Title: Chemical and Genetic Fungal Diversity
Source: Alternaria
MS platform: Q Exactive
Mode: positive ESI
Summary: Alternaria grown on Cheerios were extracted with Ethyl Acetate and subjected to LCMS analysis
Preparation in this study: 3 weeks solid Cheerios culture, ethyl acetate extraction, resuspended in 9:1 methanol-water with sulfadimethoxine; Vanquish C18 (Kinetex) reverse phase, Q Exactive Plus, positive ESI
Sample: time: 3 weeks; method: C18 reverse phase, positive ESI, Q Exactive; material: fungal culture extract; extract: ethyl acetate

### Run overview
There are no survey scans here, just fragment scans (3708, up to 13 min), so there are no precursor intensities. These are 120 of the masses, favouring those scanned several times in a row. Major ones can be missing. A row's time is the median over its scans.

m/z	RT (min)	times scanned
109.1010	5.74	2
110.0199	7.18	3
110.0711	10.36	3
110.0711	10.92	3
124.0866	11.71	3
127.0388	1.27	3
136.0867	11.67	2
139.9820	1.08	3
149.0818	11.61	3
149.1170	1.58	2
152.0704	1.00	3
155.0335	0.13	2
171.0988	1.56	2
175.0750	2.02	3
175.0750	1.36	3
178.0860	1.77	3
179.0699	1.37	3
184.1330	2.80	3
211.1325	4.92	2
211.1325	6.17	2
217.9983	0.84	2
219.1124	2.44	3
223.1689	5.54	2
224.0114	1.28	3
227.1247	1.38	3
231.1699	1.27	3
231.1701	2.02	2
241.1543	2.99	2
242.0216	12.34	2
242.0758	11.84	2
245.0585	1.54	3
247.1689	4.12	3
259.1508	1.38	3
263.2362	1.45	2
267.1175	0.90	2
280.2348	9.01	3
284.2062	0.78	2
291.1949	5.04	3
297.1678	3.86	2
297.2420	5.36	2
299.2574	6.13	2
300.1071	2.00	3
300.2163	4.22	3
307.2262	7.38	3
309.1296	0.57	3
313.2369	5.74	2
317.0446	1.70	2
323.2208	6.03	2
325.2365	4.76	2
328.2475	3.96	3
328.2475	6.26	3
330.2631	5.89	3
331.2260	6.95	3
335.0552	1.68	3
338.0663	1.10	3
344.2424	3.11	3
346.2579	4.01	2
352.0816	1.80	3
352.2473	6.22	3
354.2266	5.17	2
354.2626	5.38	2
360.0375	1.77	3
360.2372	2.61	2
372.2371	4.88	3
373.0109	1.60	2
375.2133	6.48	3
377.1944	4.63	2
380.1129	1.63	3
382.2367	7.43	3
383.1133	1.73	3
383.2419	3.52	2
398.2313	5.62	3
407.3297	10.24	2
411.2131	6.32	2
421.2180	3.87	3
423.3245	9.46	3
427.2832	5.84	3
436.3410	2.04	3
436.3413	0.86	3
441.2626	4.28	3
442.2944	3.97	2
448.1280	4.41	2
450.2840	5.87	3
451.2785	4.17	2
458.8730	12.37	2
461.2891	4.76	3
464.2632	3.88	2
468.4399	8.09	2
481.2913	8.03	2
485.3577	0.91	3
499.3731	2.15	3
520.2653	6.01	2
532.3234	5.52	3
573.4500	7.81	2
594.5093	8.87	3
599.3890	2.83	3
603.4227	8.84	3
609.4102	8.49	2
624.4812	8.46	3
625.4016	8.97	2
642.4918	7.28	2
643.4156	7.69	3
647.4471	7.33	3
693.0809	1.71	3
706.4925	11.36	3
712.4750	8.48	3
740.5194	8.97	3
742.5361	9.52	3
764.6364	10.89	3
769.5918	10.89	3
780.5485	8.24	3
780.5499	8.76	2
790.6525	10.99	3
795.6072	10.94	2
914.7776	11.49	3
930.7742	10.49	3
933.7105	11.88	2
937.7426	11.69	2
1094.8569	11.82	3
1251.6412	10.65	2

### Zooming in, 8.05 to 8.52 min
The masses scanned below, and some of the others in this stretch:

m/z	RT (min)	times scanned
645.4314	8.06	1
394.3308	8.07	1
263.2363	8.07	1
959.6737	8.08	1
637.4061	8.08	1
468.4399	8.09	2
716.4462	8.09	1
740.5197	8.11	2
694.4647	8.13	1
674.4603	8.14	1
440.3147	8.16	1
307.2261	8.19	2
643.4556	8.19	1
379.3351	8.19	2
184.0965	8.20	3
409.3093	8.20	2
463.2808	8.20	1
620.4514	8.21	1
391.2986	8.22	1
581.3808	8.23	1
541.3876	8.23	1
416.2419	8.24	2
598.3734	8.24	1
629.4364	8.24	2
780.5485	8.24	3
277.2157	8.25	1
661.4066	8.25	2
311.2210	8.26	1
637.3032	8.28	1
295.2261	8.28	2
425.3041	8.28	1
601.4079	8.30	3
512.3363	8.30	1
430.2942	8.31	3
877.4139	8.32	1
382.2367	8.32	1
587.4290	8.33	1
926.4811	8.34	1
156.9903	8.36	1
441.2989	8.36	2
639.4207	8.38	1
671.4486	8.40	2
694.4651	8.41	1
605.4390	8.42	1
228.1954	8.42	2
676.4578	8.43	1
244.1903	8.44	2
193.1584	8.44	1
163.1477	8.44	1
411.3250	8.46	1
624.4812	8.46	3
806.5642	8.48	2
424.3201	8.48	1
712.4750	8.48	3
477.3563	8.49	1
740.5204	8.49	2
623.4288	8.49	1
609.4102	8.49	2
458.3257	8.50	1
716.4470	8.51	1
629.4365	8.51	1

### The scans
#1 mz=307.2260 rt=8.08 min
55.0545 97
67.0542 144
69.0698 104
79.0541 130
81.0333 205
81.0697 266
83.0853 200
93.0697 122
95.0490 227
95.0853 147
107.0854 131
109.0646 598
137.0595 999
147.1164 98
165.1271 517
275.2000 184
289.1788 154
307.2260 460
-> Ion formula C19H31O3+; adduct and structure open. Confidence 1.00.
Fragment ions: 307.2260: C19H31O3+ (precursor) | 275.2000: C18H27O2+ (loss of CH4O) | 165.1271: C11H17O+ | 147.1164: C11H15+ | 137.0595: C8H9O2+ | 109.0646: C7H9O+ | 107.0854: C8H11+ | 95.0853: C7H11+ | 95.0490: C6H7O+ | 93.0697: C7H9+ | 83.0853: C6H11+ | 81.0697: C6H9+ | 81.0333: C5H5O+ | 79.0541: C6H7+ | 69.0698: C5H9+ | 67.0542: C5H7+ | 55.0545: C4H7+

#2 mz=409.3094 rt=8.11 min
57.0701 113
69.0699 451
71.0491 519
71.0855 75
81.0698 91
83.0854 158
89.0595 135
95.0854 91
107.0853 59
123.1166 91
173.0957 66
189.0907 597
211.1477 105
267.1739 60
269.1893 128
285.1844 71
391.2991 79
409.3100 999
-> Ion formula C28H41O2+; adduct and structure open. May be an in-source fragment. Confidence 0.99.
Fragment ions: 409.3100: C28H41O2+ (precursor) | 391.2991: C28H39O+ (loss of H2O) | 285.1844: C19H25O2+ | 269.1893: C19H25O+ | 267.1739: C19H23O+ | 211.1477: C16H19+ | 189.0907: C12H13O2+ | 173.0957: C12H13O+ | 123.1166: C9H15+ | 107.0853: C8H11+ | 95.0854: C7H11+ | 83.0854: C6H11+ | 81.0698: C6H9+ | 71.0855: C5H11+ | 71.0491: C4H7O+ | 69.0699: C5H9+ | 57.0701: C4H9+

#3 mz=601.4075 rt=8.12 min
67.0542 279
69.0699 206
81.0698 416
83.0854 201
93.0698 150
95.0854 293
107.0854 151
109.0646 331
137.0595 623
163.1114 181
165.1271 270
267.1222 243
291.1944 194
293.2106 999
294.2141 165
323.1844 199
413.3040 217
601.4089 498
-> Tentative composition C36H57O7+. Confidence 0.56.
Fragment ions: 601.4089: C36H57O7+ (precursor) | 413.3040: C27H41O3+ | 323.1844: C18H27O5+ | 293.2106: C18H29O3+ | 291.1944: C18H27O3+ | 267.1222: C14H19O5+ | 165.1271: C11H17O+ | 163.1114: C11H15O+ | 137.0595: C8H9O2+ | 109.0646: C7H9O+ | 107.0854: C8H11+ | 95.0854: C7H11+ | 93.0698: C7H9+ | 83.0854: C6H11+ | 81.0698: C6H9+ | 69.0699: C5H9+ | 67.0542: C5H7+

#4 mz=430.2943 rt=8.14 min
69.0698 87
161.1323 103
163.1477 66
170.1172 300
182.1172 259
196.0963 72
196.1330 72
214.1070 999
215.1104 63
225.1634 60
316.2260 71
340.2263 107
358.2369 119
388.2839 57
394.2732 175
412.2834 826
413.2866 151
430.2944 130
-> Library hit: C(C)(CC)c1c(O)c(C(=O)C2C3C(C)CC(C)CC3C=CC2C2(C)OC2C)c(O)n1C; C26H39NO4; [M+H]+.
Fragment ions: 430.2944: C26H40NO4+ (precursor) | 412.2834: C26H38NO3+ (loss of H2O) | 394.2732: C26H36NO2+ (loss of 2 H2O) | 388.2839: C24H38NO3+ (loss of C2H2O) | 358.2369: C22H32NO3+ (*C1C=CC2CC(C)CC(C)C2C1C(=O)c1c(O)c(C(C)CC)n(C)c1O) | 340.2263: C22H30NO2+ (loss of C4H10O2) | 316.2260: C20H30NO2+ | 225.1634: C17H21+ | 214.1070: C10H16NO4+ | 196.1330: C11H18NO2+ | 196.0963: C10H14NO3+ (*C(=O)c1c(O)c(C(C)CC)n(C)c1O) | 182.1172: C10H16NO2+ | 170.1172: C9H16NO2+ (*c1c(O)c(C(C)CC)n(C)c1O) | 163.1477: C12H19+ | 161.1323: C12H17+ | 69.0698: C5H9+

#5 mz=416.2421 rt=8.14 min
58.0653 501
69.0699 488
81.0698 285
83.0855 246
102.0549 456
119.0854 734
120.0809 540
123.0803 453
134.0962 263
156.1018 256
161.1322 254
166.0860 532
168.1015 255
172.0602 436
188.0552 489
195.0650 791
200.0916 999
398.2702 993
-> Likely formula C24H33NO5 ([M+H]+, ion C24H34NO5+). Confidence 0.90.
Fragment ions: 200.0916: C9H14NO4+ | 195.0650: C10H11O4+ | 188.0552: C7H10NO5+ | 172.0602: C7H10NO4+ | 168.1015: C9H14NO2+ | 166.0860: C9H12NO2+ | 161.1322: C12H17+ | 156.1018: C8H14NO2+ | 134.0962: C9H12N+ | 123.0803: C8H11O+ | 120.0809: C8H10N+ | 119.0854: C9H11+ | 102.0549: C4H8NO2+ | 83.0855: C6H11+ | 81.0698: C6H9+ | 69.0699: C5H9+ | 58.0653: C3H8N+

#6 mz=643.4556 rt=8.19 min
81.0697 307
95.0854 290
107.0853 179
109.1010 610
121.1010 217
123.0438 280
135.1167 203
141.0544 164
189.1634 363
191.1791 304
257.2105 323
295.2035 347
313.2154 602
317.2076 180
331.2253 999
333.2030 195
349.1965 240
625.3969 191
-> Ion formula C39H63O7+; adduct and structure open. A better scan would help confirm this. Confidence 0.96.
Fragment ions: 331.2253: C21H31O3+ | 313.2154: C21H29O2+ | 257.2105: C15H29O3+ | 191.1791: C14H23+ | 189.1634: C14H21+ | 141.0544: C7H9O3+ | 135.1167: C10H15+ | 123.0438: C7H7O2+ | 109.1010: C8H13+ | 107.0853: C8H11+ | 95.0854: C7H11+ | 81.0697: C6H9+

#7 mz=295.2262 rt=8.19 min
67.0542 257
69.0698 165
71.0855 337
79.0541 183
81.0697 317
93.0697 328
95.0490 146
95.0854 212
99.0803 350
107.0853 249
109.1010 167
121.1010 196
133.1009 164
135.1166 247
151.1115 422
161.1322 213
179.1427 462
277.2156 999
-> Ion formula C18H31O3+; adduct and structure open. Confidence 1.00.
Fragment ions: 277.2156: C18H29O2+ (loss of H2O) | 179.1427: C12H19O+ | 161.1322: C12H17+ | 151.1115: C10H15O+ | 135.1166: C10H15+ | 109.1010: C8H13+ | 107.0853: C8H11+ | 99.0803: C6H11O+ | 95.0854: C7H11+ | 95.0490: C6H7O+ | 93.0697: C7H9+ | 81.0697: C6H9+ | 79.0541: C6H7+ | 71.0855: C5H11+ | 69.0698: C5H9+ | 67.0542: C5H7+

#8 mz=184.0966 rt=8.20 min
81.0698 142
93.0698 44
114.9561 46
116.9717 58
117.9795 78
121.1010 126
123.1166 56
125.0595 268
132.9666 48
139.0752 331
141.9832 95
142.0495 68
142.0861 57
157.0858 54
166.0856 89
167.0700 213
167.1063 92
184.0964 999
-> Ion formula C9H14NO3+; adduct and structure open. Confidence 1.00.
Structure candidates for C9H13NO3 [M+H]+, most likely first: 3-Aipta, CC(=O)C1=C(O)C(C(C)C)NC1=O, p=18% | something else, p=82%
Fragment ions: 184.0964: C9H14NO3+ (precursor) | 167.0700: C9H11O3+ (loss of NH3) | 166.0856: C9H12NO2+ (loss of H2O) | 157.0858: C8H13O3+ (loss of HCN) | 142.0861: C7H12NO2+ (loss of C2H2O) | 142.0495: C6H8NO3+ (loss of C3H6) | 139.0752: C8H11O2+ (loss of CH3NO) | 125.0595: C7H9O2+ (loss of C2H5NO) | 93.0698: C7H9+ (loss of C2H5NO3) | 81.0698: C6H9+

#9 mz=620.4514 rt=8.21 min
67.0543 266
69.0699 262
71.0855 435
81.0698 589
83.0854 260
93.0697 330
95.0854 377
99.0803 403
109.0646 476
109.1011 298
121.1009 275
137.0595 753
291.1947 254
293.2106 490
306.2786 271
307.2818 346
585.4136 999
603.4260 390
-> Tentative composition C36H62NO7+. Confidence 0.78.
Fragment ions: 603.4260: C36H59O7+ (loss of NH3) | 585.4136: C36H57O6+ (loss of H2O + NH3) | 306.2786: C20H36NO+ | 293.2106: C18H29O3+ | 291.1947: C18H27O3+ | 137.0595: C8H9O2+ | 109.1011: C8H13+ | 109.0646: C7H9O+ | 99.0803: C6H11O+ | 95.0854: C7H11+ | 93.0697: C7H9+ | 83.0854: C6H11+ | 81.0698: C6H9+ | 71.0855: C5H11+ | 69.0699: C5H9+ | 67.0543: C5H7+

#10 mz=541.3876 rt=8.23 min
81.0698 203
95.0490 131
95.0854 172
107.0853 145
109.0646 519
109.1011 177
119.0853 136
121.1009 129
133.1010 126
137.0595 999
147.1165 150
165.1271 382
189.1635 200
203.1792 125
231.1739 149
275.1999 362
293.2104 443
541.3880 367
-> Ion formula C34H53O5+; adduct and structure open. Confidence 0.98.
Fragment ions: 541.3880: C34H53O5+ (precursor) | 293.2104: C18H29O3+ | 275.1999: C18H27O2+ | 231.1739: C16H23O+ | 203.1792: C15H23+ | 189.1635: C14H21+ | 165.1271: C11H17O+ | 147.1165: C11H15+ | 137.0595: C8H9O2+ | 119.0853: C9H11+ | 109.1011: C8H13+ | 109.0646: C7H9O+ | 107.0853: C8H11+ | 95.0854: C7H11+ | 95.0490: C6H7O+ | 81.0698: C6H9+

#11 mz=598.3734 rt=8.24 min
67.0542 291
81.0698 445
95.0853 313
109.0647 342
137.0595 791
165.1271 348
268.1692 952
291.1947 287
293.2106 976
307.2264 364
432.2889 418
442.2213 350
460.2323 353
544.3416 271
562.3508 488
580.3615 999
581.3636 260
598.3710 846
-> Level 4: C35H52NO7+.
Fragment ions: 598.3710: C35H52NO7+ (precursor) | 580.3615: C35H50NO6+ (loss of H2O) | 562.3508: C35H48NO5+ (loss of 2 H2O) | 544.3416: C35H46NO4+ (loss of 3 H2O) | 460.2323: C25H34NO7+ | 442.2213: C25H32NO6+ | 432.2889: C29H38NO2+ | 307.2264: C19H31O3+ | 293.2106: C18H29O3+ | 291.1947: C18H27O3+ | 268.1692: C18H22NO+ | 165.1271: C11H17O+ | 137.0595: C8H9O2+ | 109.0647: C7H9O+ | 95.0853: C7H11+ | 81.0698: C6H9+ | 67.0542: C5H7+

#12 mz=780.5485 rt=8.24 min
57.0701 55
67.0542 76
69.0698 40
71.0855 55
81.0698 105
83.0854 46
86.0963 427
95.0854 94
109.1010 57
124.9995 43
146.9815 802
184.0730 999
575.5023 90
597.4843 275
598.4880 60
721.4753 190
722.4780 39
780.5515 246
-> Ion formula C42H80NNaO8P+; adduct and structure open. Confidence 0.99. Class: Glycerophospholipids.
Fragment ions: 780.5515: C42H80NNaO8P+ (precursor) | 721.4753: C39H71NaO8P+ (loss of C3H9N) | 575.5023: C37H67O4+ | 146.9815: C2H5NaO4P+ | 109.1010: C8H13+ | 95.0854: C7H11+ | 86.0963: C5H12N+ | 83.0854: C6H11+ | 81.0698: C6H9+ | 71.0855: C5H11+ | 69.0698: C5H9+ | 67.0542: C5H7+ | 57.0701: C4H9+

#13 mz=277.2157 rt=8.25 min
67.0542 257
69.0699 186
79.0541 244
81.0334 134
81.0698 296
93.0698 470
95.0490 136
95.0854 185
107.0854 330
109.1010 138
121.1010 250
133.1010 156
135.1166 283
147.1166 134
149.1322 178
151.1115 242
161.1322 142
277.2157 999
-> Ion formula C18H29O2+; adduct and structure open. Confidence 1.00.
Fragment ions: 277.2157: C18H29O2+ (precursor) | 161.1322: C12H17+ | 151.1115: C10H15O+ | 149.1322: C11H17+ | 147.1166: C11H15+ | 135.1166: C10H15+ | 109.1010: C8H13+ | 107.0854: C8H11+ | 95.0854: C7H11+ | 95.0490: C6H7O+ | 93.0698: C7H9+ | 81.0698: C6H9+ | 81.0334: C5H5O+ | 79.0541: C6H7+ | 69.0699: C5H9+ | 67.0542: C5H7+

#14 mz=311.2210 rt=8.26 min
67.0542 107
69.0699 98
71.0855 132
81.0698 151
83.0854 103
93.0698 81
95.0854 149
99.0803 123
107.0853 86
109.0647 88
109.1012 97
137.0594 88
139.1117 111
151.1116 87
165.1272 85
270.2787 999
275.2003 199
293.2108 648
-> Ion formula C18H31O4+; adduct and structure open. Confidence 1.00.
Fragment ions: 293.2108: C18H29O3+ (loss of H2O) | 275.2003: C18H27O2+ (loss of 2 H2O) | 165.1272: C11H17O+ | 151.1116: C10H15O+ | 139.1117: C9H15O+ | 137.0594: C8H9O2+ | 109.1012: C8H13+ | 109.0647: C7H9O+ | 107.0853: C8H11+ | 99.0803: C6H11O+ | 95.0854: C7H11+ | 93.0698: C7H9+ | 83.0854: C6H11+ | 81.0698: C6H9+ | 71.0855: C5H11+ | 69.0699: C5H9+ | 67.0542: C5H7+

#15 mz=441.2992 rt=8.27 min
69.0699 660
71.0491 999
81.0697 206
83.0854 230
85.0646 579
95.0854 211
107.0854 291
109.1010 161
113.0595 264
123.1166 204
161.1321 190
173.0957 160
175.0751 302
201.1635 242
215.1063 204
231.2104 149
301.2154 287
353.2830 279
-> Ion formula C28H41O4+; adduct and structure open. Confidence 0.93.
Fragment ions: 353.2830: C25H37O+ (loss of C3H4O3) | 301.2154: C20H29O2+ | 231.2104: C17H27+ | 215.1063: C14H15O2+ | 201.1635: C15H21+ | 175.0751: C11H11O2+ | 173.0957: C12H13O+ | 161.1321: C12H17+ | 123.1166: C9H15+ | 113.0595: C6H9O2+ | 109.1010: C8H13+ | 107.0854: C8H11+ | 95.0854: C7H11+ | 85.0646: C5H9O+ | 83.0854: C6H11+ | 81.0697: C6H9+ | 71.0491: C4H7O+ | 69.0699: C5H9+

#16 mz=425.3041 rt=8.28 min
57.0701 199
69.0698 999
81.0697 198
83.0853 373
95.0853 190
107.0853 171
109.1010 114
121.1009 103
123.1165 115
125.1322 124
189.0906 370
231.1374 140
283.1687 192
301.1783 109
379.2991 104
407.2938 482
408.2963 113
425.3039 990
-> Ion formula C28H41O3+; adduct and structure open. Confidence 1.00.
Fragment ions: 425.3039: C28H41O3+ (precursor) | 407.2938: C28H39O2+ (loss of H2O) | 379.2991: C27H39O+ (loss of CH2O2) | 301.1783: C19H25O3+ | 283.1687: C19H23O2+ | 231.1374: C15H19O2+ | 189.0906: C12H13O2+ | 125.1322: C9H17+ | 123.1165: C9H15+ | 109.1010: C8H13+ | 107.0853: C8H11+ | 95.0853: C7H11+ | 83.0853: C6H11+ | 81.0697: C6H9+ | 69.0698: C5H9+ | 57.0701: C4H9+

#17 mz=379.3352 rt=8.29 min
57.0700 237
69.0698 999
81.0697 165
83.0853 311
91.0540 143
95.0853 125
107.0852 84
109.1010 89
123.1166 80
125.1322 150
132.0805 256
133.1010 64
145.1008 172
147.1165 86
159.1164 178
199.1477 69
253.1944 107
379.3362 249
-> Ion formula C28H43+; adduct and structure open. Confidence 1.00. Class: Steroids and steroid derivatives.
Structure candidates, most likely first: Ergosterol, CC(C)C(C)C=CC(C)C1CCC2C3=CC=C4CC(O)CCC4(C)C3CCC21C as [M+H-H2O]+, p=26% | CC(C)C(C)C=CC(C)C1CCC2C3C(O)C=C4CC(O)CCC4(C)C3CCC12C as [M+H-2H2O]+, p=8% | CC1=C(C=CC2=CCCC3(C)C2CCC3C(C)C=CC(C)C(C)C)CC(O)CC1 as [M+H-H2O]+, p=4% | ergosta-7,22-diene-3beta,6beta-diol, CC(C)C(C)C=CC(C)C1CCC2C3=CC(O)C4CC(O)CCC4(C)C3CCC21C as [M+H-2H2O]+, p=3% | something else, p=59%
Fragment ions: 379.3362: C28H43+ (precursor) | 253.1944: C19H25+ | 199.1477: C15H19+ | 159.1164: C12H15+ | 147.1165: C11H15+ | 145.1008: C11H13+ | 125.1322: C9H17+ | 123.1166: C9H15+ | 109.1010: C8H13+ | 107.0852: C8H11+ | 95.0853: C7H11+ | 91.0540: C7H7+ | 83.0853: C6H11+ | 81.0697: C6H9+ | 69.0698: C5H9+ | 57.0700: C4H9+

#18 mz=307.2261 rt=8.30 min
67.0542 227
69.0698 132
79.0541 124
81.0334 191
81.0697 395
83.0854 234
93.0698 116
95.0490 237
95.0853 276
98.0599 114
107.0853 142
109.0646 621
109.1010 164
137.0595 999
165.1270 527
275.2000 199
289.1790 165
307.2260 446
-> Ion formula C19H31O3+; adduct and structure open. Confidence 1.00.
Fragment ions: 307.2260: C19H31O3+ (precursor) | 275.2000: C18H27O2+ (loss of CH4O) | 165.1270: C11H17O+ | 137.0595: C8H9O2+ | 109.1010: C8H13+ | 109.0646: C7H9O+ | 107.0853: C8H11+ | 95.0853: C7H11+ | 95.0490: C6H7O+ | 93.0698: C7H9+ | 83.0854: C6H11+ | 81.0697: C6H9+ | 81.0334: C5H5O+ | 79.0541: C6H7+ | 69.0698: C5H9+ | 67.0542: C5H7+

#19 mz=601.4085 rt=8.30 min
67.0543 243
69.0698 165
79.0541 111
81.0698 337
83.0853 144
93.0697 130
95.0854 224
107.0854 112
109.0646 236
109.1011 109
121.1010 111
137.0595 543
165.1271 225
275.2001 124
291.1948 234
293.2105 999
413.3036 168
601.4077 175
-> Tentative composition C36H57O7+. Confidence 0.56.
Fragment ions: 601.4077: C36H57O7+ (precursor) | 413.3036: C27H41O3+ | 293.2105: C18H29O3+ | 291.1948: C18H27O3+ | 275.2001: C18H27O2+ | 165.1271: C11H17O+ | 137.0595: C8H9O2+ | 109.1011: C8H13+ | 109.0646: C7H9O+ | 107.0854: C8H11+ | 95.0854: C7H11+ | 93.0697: C7H9+ | 83.0853: C6H11+ | 81.0698: C6H9+ | 79.0541: C6H7+ | 69.0698: C5H9+ | 67.0543: C5H7+

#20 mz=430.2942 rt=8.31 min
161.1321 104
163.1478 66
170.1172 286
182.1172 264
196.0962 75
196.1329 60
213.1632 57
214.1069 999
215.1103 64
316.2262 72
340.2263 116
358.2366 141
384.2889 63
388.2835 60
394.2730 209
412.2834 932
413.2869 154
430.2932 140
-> C26H39NO4, [M+H]+, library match (level 2). SMILES CCC(C)c1c(O)c(C(=O)C2C3C(C)CC(C)CC3C=CC2C2(C)OC2C)c(O)n1C.
Fragment ions: 430.2932: C26H40NO4+ (precursor) | 412.2834: C26H38NO3+ (loss of H2O) | 394.2730: C26H36NO2+ (loss of 2 H2O) | 388.2835: C24H38NO3+ (loss of C2H2O) | 384.2889: C25H38NO2+ (loss of CH2O2) | 358.2366: C22H32NO3+ (*C1C=CC2CC(C)CC(C)C2C1C(=O)c1c(O)c(C(C)CC)n(C)c1O) | 340.2263: C22H30NO2+ (loss of C4H10O2) | 316.2262: C20H30NO2+ | 214.1069: C10H16NO4+ | 213.1632: C16H21+ | 196.1329: C11H18NO2+ | 196.0962: C10H14NO3+ (*C(=O)c1c(O)c(C(C)CC)n(C)c1O) | 182.1172: C10H16NO2+ | 170.1172: C9H16NO2+ (*c1c(O)c(C(C)CC)n(C)c1O) | 163.1478: C12H19+ | 161.1321: C12H17+

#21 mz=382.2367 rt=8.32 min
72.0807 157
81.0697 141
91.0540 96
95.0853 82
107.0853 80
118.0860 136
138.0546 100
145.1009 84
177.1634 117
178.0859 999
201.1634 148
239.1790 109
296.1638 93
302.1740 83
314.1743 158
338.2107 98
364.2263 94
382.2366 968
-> Ion formula C24H32NO3+; adduct and structure open. Confidence 0.94.
Fragment ions: 382.2366: C24H32NO3+ (precursor) | 364.2263: C24H30NO2+ (loss of H2O) | 338.2107: C22H28NO2+ (loss of C2H4O) | 314.1743: C19H24NO3+ (loss of C5H8) | 302.1740: C18H24NO3+ (loss of C6H8) | 296.1638: C19H22NO2+ (loss of C5H10O) | 239.1790: C18H23+ | 201.1634: C15H21+ | 178.0859: C10H12NO2+ | 177.1634: C13H21+ | 145.1009: C11H13+ | 138.0546: C7H8NO2+ | 118.0860: C5H12NO2+ | 107.0853: C8H11+ | 95.0853: C7H11+ | 91.0540: C7H7+ | 81.0697: C6H9+ | 72.0807: C4H10N+

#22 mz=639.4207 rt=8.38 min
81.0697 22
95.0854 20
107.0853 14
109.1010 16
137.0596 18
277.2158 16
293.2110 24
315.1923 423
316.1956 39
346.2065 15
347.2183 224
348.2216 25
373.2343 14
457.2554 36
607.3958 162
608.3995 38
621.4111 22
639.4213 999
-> Likely formula C37H60O7 ([M+Na]+, ion C37H60NaO7+). Confidence 0.95.
Fragment ions: 639.4213: C37H60NaO7+ (precursor) | 621.4111: C37H58NaO6+ (loss of H2O) | 607.3958: C36H56NaO6+ (loss of CH4O) | 457.2554: C25H38NaO6+ | 347.2183: C19H32NaO4+ | 315.1923: C18H28NaO3+ | 293.2110: C18H29O3+ | 137.0596: C8H9O2+ | 95.0854: C7H11+ | 81.0697: C6H9+

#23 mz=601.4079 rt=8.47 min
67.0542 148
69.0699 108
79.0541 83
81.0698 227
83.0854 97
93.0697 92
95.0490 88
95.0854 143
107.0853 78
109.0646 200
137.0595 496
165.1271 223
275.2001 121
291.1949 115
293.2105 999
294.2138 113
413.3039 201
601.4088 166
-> Tentative composition C36H57O7+. Confidence 0.56.
Fragment ions: 601.4088: C36H57O7+ (precursor) | 413.3039: C27H41O3+ | 293.2105: C18H29O3+ | 291.1949: C18H27O3+ | 275.2001: C18H27O2+ | 165.1271: C11H17O+ | 137.0595: C8H9O2+ | 109.0646: C7H9O+ | 107.0853: C8H11+ | 95.0854: C7H11+ | 95.0490: C6H7O+ | 93.0697: C7H9+ | 83.0854: C6H11+ | 81.0698: C6H9+ | 79.0541: C6H7+ | 69.0699: C5H9+ | 67.0542: C5H7+

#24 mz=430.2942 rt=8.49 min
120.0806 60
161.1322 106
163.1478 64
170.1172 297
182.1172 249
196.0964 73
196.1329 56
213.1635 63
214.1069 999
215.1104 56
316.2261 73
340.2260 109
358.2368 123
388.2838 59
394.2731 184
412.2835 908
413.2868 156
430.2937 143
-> [M+H]+ of C26H39NO4; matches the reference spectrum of Cn1c(O)c(C(=O)C2C3C(C)CC(C)CC3C=CC2C2(C)OC2C)c(O)c1C(C)CC.
Fragment ions: 430.2937: C26H40NO4+ (precursor) | 412.2835: C26H38NO3+ (loss of H2O) | 394.2731: C26H36NO2+ (loss of 2 H2O) | 388.2838: C24H38NO3+ (loss of C2H2O) | 358.2368: C22H32NO3+ (*C1C=CC2CC(C)CC(C)C2C1C(=O)c1c(O)c(C(C)CC)n(C)c1O) | 340.2260: C22H30NO2+ (loss of C4H10O2) | 316.2261: C20H30NO2+ | 214.1069: C10H16NO4+ | 213.1635: C16H21+ | 196.1329: C11H18NO2+ | 196.0964: C10H14NO3+ (*C(=O)c1c(O)c(C(C)CC)n(C)c1O) | 182.1172: C10H16NO2+ | 170.1172: C9H16NO2+ (*c1c(O)c(C(C)CC)n(C)c1O) | 163.1478: C12H19+ | 161.1322: C12H17+

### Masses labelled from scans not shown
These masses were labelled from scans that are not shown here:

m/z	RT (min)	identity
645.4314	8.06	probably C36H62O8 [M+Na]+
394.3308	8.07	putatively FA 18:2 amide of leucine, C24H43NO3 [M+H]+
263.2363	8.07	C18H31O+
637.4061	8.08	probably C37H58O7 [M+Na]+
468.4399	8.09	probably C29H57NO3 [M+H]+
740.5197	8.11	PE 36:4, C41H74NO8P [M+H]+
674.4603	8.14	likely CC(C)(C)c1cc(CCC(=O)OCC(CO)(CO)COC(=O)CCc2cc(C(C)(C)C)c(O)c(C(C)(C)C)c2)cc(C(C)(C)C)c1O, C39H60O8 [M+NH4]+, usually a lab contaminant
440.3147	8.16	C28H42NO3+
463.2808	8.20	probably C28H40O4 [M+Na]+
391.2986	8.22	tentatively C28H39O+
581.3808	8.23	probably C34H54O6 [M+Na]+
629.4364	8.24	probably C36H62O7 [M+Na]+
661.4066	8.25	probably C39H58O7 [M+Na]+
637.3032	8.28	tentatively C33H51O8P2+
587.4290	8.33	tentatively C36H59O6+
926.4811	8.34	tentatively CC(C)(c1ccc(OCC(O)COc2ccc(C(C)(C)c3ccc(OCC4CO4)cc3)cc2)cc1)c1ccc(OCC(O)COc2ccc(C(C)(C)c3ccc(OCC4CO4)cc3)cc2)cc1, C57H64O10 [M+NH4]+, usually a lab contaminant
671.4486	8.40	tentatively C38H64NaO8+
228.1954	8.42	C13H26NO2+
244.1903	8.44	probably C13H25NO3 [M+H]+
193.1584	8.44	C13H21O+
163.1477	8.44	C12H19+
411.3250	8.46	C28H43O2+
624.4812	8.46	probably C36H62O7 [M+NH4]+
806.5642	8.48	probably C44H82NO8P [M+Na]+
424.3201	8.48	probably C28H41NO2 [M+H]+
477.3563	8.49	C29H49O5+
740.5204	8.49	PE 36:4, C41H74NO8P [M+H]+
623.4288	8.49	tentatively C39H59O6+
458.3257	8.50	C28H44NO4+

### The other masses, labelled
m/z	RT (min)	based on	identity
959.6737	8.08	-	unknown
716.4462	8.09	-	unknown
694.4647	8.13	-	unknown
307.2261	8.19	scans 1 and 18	C19H31O3+
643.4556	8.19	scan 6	probably C39H63O7+
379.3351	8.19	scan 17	C28H43+
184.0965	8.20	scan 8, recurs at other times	C9H14NO3+ (perhaps background, or a peak's tail)
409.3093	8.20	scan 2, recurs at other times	C28H41O2+ (perhaps background, or a peak's tail)
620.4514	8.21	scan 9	tentatively C36H62NO7+
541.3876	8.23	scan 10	C34H53O5+
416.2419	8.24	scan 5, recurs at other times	probably C24H33NO5 [M+H]+ (perhaps background, or a peak's tail)
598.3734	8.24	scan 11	C35H52NO7+
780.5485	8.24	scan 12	C42H80NNaO8P+
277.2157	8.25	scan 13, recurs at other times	C18H29O2+ (perhaps background, or a peak's tail)
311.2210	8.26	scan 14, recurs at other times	C18H31O4+ (perhaps background, or a peak's tail)
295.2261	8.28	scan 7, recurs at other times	C18H31O3+ (perhaps background, or a peak's tail)
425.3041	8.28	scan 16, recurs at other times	C28H41O3+ (perhaps background, or a peak's tail)
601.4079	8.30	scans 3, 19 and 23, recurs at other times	tentatively C36H57O7+ (perhaps background, or a peak's tail)
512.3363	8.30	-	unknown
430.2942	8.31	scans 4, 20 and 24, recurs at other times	putatively CCC(C)c1c(O)c(C(=O)C2C3C(C)CC(C)CC3C=CC2C2(C)OC2C)c(O)n1C, C26H39NO4 [M+H]+ (perhaps background, or a peak's tail)
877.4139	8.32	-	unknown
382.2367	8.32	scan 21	C24H32NO3+
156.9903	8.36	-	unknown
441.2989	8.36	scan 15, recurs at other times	C28H41O4+ (perhaps background, or a peak's tail)
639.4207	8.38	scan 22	probably C37H60O7 [M+Na]+
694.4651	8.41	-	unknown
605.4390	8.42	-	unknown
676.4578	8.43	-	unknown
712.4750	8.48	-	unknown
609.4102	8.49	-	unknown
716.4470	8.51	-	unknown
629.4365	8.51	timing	probably [M+Na]+ of the molecule that gives 624.4812 (C36H62O7)

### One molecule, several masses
- At 8.46 min, 2 masses probably come from one molecule, C36H62O7: 624.4812 [M+NH4]+ and 629.4365 [M+Na]+.